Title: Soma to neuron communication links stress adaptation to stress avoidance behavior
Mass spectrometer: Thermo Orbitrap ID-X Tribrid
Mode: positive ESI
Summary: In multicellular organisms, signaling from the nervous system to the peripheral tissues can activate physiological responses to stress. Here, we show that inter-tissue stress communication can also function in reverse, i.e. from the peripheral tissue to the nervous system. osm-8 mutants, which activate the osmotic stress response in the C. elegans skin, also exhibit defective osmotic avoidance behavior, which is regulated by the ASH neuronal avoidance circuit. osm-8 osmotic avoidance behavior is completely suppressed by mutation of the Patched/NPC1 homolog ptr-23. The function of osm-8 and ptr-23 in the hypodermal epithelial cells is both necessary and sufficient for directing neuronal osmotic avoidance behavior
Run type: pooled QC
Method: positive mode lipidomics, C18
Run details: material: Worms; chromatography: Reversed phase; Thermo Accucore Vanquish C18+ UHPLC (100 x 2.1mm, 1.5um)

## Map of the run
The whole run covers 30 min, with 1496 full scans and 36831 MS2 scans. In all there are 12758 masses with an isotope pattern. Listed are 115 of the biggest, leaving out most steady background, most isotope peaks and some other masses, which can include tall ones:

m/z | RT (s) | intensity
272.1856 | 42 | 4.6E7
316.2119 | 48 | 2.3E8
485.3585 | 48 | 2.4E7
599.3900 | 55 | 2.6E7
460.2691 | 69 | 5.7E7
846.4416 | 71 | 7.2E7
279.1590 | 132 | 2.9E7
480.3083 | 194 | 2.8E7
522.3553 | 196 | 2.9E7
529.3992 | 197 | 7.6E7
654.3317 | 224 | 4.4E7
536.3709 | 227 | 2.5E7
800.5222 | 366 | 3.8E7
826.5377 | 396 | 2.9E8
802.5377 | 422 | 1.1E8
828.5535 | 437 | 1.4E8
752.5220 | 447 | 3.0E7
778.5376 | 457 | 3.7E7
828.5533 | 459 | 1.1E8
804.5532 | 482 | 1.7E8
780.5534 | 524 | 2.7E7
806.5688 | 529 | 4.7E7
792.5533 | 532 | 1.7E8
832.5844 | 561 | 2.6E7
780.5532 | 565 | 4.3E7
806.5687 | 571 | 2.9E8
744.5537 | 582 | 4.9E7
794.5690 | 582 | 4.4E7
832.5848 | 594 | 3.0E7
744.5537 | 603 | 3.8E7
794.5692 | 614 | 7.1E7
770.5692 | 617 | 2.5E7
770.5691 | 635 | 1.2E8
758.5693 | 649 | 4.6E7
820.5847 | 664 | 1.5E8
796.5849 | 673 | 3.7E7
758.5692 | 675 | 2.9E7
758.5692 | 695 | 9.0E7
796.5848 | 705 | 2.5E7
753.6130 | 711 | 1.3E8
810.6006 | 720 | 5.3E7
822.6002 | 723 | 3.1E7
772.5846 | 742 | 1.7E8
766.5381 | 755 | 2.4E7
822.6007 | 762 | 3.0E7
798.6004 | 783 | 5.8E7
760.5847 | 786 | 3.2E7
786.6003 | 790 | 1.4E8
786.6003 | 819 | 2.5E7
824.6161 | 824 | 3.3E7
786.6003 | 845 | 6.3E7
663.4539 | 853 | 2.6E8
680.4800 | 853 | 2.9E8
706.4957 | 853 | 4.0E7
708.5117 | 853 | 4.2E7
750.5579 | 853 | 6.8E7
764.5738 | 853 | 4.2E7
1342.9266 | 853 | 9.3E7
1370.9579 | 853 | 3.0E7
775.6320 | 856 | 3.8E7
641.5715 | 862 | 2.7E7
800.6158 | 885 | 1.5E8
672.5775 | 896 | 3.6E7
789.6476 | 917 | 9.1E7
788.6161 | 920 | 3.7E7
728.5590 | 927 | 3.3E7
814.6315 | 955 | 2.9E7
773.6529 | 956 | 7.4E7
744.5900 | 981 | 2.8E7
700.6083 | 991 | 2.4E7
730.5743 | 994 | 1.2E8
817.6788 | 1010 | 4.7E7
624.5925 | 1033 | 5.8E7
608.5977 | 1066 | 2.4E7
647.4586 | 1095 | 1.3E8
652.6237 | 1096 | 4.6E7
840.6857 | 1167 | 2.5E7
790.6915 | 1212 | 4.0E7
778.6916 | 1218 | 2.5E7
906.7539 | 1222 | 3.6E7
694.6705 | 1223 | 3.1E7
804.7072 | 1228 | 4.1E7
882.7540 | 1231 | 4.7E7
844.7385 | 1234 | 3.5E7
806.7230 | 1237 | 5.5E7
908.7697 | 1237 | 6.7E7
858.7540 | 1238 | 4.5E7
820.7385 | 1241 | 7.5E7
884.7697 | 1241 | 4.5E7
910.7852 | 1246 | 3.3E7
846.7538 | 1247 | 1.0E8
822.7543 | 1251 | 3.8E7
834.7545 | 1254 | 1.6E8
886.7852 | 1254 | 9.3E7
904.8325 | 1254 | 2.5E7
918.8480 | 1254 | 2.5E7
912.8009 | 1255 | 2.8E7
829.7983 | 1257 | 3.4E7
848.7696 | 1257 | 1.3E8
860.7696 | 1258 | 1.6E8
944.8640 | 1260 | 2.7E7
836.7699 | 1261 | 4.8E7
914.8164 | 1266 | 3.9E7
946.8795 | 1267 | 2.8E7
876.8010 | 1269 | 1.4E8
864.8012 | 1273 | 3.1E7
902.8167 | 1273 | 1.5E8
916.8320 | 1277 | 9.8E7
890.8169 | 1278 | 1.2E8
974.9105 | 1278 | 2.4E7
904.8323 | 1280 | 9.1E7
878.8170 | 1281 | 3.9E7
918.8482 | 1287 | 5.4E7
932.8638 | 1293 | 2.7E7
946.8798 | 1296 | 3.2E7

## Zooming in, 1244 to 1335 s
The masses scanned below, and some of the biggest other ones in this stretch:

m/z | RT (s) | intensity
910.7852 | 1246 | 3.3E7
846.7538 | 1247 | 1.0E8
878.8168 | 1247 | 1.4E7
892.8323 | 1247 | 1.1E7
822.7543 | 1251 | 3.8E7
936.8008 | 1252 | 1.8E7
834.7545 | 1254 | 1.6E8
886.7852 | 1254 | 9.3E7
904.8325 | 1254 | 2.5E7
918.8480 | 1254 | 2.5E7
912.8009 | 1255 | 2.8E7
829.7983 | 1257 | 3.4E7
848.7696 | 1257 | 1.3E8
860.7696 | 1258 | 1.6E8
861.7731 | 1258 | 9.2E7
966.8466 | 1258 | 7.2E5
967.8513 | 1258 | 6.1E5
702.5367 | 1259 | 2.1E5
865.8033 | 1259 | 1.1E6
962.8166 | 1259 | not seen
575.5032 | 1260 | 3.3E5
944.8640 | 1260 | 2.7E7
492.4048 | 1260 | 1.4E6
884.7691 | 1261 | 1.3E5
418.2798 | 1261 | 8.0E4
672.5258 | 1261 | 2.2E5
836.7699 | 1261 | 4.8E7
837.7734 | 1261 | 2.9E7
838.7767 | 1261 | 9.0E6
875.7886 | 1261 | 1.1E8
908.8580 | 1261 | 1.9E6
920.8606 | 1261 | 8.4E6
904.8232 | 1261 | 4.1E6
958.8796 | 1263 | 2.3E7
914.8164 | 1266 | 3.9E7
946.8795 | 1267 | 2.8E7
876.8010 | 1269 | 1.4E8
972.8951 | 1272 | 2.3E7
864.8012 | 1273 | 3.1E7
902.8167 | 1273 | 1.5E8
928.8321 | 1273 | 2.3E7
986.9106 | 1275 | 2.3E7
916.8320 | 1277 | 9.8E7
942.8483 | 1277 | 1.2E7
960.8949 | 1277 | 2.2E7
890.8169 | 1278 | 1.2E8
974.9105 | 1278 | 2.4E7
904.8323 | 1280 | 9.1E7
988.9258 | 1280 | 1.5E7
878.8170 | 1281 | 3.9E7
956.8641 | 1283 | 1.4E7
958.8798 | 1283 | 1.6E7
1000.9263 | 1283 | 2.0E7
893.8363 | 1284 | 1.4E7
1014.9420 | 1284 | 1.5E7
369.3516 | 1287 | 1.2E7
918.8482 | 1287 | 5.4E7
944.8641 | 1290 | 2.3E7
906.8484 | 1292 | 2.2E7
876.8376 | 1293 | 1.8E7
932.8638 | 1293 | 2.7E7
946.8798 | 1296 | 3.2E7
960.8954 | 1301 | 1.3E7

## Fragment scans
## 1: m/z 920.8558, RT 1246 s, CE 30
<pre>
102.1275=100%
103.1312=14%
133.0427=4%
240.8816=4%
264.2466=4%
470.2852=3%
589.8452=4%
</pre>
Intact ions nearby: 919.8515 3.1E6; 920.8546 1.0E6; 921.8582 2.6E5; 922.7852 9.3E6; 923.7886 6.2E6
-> Best ion formula, uncertain: C58H112NO6+. The selected precursor is its M+2 isotope peak. (p = 0.89)

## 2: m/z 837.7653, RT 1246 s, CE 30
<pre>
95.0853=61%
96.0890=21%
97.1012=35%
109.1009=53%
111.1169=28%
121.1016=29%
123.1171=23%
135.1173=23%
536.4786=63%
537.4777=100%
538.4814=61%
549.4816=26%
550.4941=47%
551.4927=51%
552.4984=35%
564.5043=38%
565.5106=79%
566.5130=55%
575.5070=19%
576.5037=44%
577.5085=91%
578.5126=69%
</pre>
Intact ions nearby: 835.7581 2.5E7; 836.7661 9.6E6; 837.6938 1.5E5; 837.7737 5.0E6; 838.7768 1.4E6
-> The ion is C51H101N2O6+. Another ion of the same compound would help confirm this. (p = 0.97).
Assigned peaks:
578.5126 = C36H68NO4+
566.5130 = C35H68NO4+
552.4984 = C34H66NO4+
549.4816 = C30H65N2O6+
538.4814 = C33H64NO4+
135.1173 = C10H15+
123.1171 = C9H15+
121.1016 = C9H13+
111.1169 = C8H15+
109.1009 = C8H13+
97.1012 = C7H13+
95.0853 = C7H11+

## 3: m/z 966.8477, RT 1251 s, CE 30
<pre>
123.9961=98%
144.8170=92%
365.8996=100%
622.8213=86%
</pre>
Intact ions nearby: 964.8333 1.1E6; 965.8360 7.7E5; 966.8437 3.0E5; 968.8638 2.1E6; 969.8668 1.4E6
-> Best ion formula, uncertain: C62H112NO6+. This scan alone may not settle the call. Much of the strong signal is not assigned to this ion.

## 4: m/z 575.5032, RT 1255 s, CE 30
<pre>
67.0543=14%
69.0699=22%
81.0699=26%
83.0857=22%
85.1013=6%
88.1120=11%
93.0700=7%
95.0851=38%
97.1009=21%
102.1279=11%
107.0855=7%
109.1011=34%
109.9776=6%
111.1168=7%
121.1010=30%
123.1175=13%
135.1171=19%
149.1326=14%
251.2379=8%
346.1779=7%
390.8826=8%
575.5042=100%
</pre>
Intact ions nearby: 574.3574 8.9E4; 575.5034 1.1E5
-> C37H67O4+; most likely C37H68O5 as [M+H-H2O]+. No structure assigned. (p = 0.88).
Assigned peaks:
575.5042 = C37H67O4+ precursor
149.1326 = C11H17+
135.1171 = C10H15+
123.1175 = C9H15+
121.1010 = C9H13+
111.1168 = C8H15+
109.1011 = C8H13+
107.0855 = C8H11+
97.1009 = C7H13+
95.0851 = C7H11+
93.0700 = C7H9+
85.1013 = C6H13+
83.0857 = C6H11+
81.0699 = C6H9+
69.0699 = C5H9+
67.0543 = C5H7+

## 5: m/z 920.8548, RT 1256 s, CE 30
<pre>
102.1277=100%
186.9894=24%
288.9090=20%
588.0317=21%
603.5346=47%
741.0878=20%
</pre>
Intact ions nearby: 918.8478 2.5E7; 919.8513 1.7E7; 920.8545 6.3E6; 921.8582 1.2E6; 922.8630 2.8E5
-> Best ion formula, uncertain: C58H112NO6+. The selected precursor is its M+2 isotope peak. (p = 0.75)

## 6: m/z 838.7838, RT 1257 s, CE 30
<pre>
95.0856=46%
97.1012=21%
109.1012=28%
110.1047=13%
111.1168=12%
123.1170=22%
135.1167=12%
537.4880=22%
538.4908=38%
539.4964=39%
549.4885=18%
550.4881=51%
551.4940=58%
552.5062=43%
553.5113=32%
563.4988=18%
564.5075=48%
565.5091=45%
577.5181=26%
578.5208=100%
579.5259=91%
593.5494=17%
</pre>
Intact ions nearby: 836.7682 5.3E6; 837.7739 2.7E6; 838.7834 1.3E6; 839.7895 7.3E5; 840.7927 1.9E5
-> The ion is C52H104NO6+.

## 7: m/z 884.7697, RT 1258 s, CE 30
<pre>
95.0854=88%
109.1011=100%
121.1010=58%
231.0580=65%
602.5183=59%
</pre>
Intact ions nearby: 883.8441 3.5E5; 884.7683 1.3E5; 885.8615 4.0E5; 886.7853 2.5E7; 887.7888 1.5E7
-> C56H102NO6+; most likely C56H98O6 as [M+NH4]+. No structure assigned. (p = 0.72) The spectrum may be mixed.
Assigned peaks:
121.1010 = C9H13+
109.1011 = C8H13+
95.0854 = C7H11+

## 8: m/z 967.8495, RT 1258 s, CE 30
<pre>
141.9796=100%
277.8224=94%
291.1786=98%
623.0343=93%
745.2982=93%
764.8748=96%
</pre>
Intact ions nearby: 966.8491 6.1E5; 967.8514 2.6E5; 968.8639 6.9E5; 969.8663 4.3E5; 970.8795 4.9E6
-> Best ion formula, uncertain: C62H112NO6+. The selected precursor is its M+1 isotope peak.

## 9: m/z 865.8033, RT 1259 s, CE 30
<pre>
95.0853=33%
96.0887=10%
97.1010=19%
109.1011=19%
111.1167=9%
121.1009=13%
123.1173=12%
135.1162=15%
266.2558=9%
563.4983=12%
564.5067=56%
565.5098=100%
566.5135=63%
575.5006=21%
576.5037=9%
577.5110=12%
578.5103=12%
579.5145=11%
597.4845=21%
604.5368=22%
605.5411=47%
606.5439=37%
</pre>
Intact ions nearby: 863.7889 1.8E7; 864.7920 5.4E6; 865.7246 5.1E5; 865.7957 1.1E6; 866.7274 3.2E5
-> Best ion formula, uncertain: C54H106NO6+. The selected precursor is its M+1 isotope peak.

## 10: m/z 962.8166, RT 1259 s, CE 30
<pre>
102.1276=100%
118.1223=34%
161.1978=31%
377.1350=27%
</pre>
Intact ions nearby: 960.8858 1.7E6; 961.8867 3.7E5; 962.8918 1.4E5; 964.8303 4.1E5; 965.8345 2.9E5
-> Best ion formula, uncertain: C62H108NO6+. (p = 0.88)

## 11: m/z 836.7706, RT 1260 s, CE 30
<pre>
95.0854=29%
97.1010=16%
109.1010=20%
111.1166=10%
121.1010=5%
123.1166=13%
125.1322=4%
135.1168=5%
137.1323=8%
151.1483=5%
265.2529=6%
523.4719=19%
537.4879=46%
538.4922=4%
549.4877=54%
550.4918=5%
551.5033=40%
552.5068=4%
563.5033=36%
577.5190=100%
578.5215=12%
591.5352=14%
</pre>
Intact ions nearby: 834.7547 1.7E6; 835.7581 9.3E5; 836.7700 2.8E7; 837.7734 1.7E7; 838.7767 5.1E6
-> [M+NH4]+ of TG 49:1, C52H98O6 (rule-based lipid annotation).
Assigned peaks:
591.5352 = C38H71O4+
577.5190 = C37H69O4+
563.5033 = C36H67O4+
551.5033 = C35H67O4+
549.4877 = C35H65O4+
537.4879 = C34H65O4+
523.4719 = C33H63O4+
265.2529 = C18H33O+
151.1483 = C11H19+
137.1323 = C10H17+
135.1168 = C10H15+
125.1322 = C9H17+
123.1166 = C9H15+
121.1010 = C9H13+
111.1166 = C8H15+
109.1010 = C8H13+
97.1010 = C7H13+
95.0854 = C7H11+

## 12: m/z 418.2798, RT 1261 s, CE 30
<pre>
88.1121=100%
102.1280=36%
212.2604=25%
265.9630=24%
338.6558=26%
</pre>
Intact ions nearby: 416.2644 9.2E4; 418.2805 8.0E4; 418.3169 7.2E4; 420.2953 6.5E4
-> Best ion formula, uncertain: C21H40NO7+. (p = 0.54).
Assigned peaks:
102.1280 = C6H16N+
88.1121 = C5H14N+

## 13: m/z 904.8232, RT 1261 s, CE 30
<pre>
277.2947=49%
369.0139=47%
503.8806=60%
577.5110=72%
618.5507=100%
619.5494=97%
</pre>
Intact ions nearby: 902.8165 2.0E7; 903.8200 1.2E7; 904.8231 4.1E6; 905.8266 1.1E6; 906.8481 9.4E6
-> Best ion formula, uncertain: C57H108NO6+. The selected precursor is its M+2 isotope peak.

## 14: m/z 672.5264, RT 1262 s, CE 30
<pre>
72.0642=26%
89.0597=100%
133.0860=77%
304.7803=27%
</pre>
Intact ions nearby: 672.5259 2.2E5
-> C34H74NO11+; most likely C34H70O11 as [M+NH4]+. No structure assigned. This scan alone may not settle the call. (p = 0.78).
Assigned peaks:
133.0860 = C6H13O3+
89.0597 = C4H9O2+
Possible structures for C34H70O11 [M+NH4]+ (probability):
CCCCCCCCCCCCCCOCCOCCOCCOCCOCCOCCOCCOCCOCCOCCO 0.32
none of these 0.68

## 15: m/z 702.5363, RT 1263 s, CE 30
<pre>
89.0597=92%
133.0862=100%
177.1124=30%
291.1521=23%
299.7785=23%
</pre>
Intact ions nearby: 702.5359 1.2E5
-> C35H76NO12+; most likely C35H72O12 as [M+NH4]+. No structure assigned. (p = 0.72). Likely class: Organooxygen compounds.
Assigned peaks:
177.1124 = C8H17O4+
133.0862 = C6H13O3+
89.0597 = C4H9O2+

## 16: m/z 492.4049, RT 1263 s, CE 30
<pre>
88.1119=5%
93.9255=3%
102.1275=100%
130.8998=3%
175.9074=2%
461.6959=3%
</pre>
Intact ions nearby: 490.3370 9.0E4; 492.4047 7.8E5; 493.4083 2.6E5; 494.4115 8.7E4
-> Best ion formula, uncertain: C30H54NO4+. (p = 0.63).
Assigned peaks:
102.1275 = C6H16N+
88.1119 = C5H14N+

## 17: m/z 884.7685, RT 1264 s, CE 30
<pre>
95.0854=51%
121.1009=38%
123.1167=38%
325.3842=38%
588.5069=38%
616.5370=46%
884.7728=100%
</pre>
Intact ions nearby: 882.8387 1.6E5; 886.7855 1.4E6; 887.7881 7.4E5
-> C56H102NO6+; most likely C56H98O6 as [M+NH4]+. No structure assigned. This scan alone may not settle the call. (p = 0.83).
Assigned peaks:
884.7728 = C56H102NO6+ precursor
123.1167 = C9H15+
121.1009 = C9H13+
95.0854 = C7H11+

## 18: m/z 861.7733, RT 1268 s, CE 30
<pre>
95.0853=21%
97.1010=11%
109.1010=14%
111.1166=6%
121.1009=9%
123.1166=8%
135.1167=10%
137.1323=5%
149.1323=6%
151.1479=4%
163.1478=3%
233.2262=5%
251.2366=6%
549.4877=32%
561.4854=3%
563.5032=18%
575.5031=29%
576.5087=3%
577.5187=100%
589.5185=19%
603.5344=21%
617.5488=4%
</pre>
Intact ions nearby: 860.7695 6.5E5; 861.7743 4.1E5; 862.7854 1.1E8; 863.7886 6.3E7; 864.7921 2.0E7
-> Best ion formula, uncertain: C54H102NO6+.

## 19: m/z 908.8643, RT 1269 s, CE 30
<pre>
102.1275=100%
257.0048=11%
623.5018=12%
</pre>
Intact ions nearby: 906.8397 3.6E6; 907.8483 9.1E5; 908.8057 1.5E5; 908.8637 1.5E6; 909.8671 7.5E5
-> The ion is C57H114NO6+. (p = 1.00)

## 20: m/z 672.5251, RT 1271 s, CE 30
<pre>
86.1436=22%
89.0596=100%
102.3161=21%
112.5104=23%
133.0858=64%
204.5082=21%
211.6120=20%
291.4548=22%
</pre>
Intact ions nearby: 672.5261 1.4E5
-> Best ion formula, uncertain: C34H74NO11+. (p = 0.61).
Assigned peaks:
133.0858 = C6H13O3+
89.0596 = C4H9O2+
Possible structures for C34H70O11 [M+NH4]+ (probability):
CCCCCCCCCCCCCCOCCOCCOCCOCCOCCOCCOCCOCCOCCOCCO 0.20
none of these 0.80

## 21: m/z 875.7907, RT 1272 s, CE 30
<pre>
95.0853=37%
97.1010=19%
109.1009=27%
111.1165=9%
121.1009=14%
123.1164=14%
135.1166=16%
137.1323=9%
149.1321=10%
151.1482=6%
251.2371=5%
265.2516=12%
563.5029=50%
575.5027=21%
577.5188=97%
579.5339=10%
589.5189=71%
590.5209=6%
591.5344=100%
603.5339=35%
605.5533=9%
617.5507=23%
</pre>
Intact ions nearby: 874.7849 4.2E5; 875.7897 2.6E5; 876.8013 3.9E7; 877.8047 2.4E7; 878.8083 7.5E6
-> Best ion formula, uncertain: C55H104NO6+.

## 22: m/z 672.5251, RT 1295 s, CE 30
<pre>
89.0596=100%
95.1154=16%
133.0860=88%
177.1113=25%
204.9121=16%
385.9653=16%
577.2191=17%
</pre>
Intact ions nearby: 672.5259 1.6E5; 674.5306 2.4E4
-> Tentatively CCCCCCCCCCCCCCOCCOCCOCCOCCOCCOCCOCCOCCOCCOCCO or a related isomer (C34H70O11, [M+NH4]+). (p = 0.66). Likely class: Organooxygen compounds.
Assigned peaks:
177.1113 = C8H17O4+
133.0860 = C6H13O3+
89.0596 = C4H9O2+

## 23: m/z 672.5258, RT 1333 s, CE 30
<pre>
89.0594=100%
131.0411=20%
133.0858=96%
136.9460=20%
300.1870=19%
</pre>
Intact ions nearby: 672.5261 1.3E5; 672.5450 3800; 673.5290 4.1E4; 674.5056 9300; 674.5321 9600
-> C34H74NO11+; most likely C34H70O11 as [M+NH4]+. No structure assigned. (p = 0.72).
Assigned peaks:
133.0858 = C6H13O3+
89.0594 = C4H9O2+
Possible structures for C34H70O11 [M+NH4]+ (probability):
CCCCCCCCCCCCCCOCCOCCOCCOCCOCCOCCOCCOCCOCCOCCO 0.18
CCCCCCCOCCOCCOCCOCCOCCOCCOCCOCCOCCOCCOCCCCCCC 0.03
CCCCCCCCOCCOCCOCCOCCOCCOCCOCCOCCOCCOCCOCCCCCC 0.03
none of these 0.76

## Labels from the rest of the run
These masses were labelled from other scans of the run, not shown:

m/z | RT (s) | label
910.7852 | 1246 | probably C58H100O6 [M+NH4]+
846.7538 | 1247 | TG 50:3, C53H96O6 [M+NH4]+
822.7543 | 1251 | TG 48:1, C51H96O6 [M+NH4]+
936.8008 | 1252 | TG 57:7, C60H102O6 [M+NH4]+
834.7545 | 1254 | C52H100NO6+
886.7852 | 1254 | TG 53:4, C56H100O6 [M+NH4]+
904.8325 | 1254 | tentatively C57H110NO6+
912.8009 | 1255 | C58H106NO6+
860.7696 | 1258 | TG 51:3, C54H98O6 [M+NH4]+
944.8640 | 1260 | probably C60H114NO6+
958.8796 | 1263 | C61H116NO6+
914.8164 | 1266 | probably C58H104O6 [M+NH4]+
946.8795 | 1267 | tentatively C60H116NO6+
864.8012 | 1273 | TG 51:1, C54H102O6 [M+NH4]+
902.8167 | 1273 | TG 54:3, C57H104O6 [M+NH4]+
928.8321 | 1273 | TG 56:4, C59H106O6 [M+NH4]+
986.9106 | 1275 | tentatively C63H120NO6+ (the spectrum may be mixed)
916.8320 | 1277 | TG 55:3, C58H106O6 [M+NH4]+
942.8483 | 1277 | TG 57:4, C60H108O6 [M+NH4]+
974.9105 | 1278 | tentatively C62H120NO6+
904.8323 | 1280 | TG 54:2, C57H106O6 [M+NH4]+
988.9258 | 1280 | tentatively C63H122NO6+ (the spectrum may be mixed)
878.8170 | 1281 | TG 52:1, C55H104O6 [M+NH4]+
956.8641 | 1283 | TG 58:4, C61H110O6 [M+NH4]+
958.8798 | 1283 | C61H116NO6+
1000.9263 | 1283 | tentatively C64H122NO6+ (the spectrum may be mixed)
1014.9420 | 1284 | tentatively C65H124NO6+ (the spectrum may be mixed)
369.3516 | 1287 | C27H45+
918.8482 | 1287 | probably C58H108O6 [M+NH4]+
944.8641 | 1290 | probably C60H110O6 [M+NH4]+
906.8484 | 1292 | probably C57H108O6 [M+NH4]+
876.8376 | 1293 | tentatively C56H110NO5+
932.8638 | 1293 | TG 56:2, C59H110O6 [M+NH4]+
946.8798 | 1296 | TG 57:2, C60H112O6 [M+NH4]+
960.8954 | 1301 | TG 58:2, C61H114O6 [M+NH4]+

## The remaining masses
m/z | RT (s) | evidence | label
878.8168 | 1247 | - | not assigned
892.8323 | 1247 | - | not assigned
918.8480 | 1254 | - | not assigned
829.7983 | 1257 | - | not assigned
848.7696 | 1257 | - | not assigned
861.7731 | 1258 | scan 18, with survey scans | probably an isotope peak of 860.7696
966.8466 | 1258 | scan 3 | tentatively C62H112NO6+ (the spectrum may be mixed)
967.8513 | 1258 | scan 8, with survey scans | probably an isotope peak of 966.8466
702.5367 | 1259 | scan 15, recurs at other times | probably C35H72O12 [M+NH4]+ (perhaps background, or a peak's tail)
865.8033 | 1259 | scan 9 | perhaps an isotope peak of C54H106NO6+
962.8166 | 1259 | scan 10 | tentatively C62H108NO6+ (not in the survey scan, so doubtful)
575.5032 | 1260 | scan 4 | probably C37H68O5 [M+H-H2O]+
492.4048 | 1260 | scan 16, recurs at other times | tentatively C30H54NO4+ (perhaps background, or a peak's tail)
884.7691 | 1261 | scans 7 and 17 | probably C56H98O6 [M+NH4]+ (the spectrum may be mixed)
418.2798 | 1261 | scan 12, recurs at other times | tentatively C21H40NO7+ (perhaps background, or a peak's tail)
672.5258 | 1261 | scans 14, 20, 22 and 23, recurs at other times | tentatively CCCCCCCCCCCCCCOCCOCCOCCOCCOCCOCCOCCOCCOCCOCCO or an isomer, C34H70O11 [M+NH4]+, usually a lab contaminant (perhaps background, or a peak's tail)
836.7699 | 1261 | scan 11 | TG 49:1, C52H98O6 [M+NH4]+
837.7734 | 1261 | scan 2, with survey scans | probably an isotope peak of 836.7699, and not the ion that its scan alone suggests
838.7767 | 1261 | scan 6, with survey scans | probably an isotope peak of 836.7699, and not the ion that its scan alone suggests
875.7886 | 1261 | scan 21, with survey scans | probably an isotope peak of 874.7853
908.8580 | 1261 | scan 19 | C57H114NO6+
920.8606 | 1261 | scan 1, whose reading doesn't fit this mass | not assigned
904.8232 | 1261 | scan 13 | perhaps an isotope peak of C57H108NO6+
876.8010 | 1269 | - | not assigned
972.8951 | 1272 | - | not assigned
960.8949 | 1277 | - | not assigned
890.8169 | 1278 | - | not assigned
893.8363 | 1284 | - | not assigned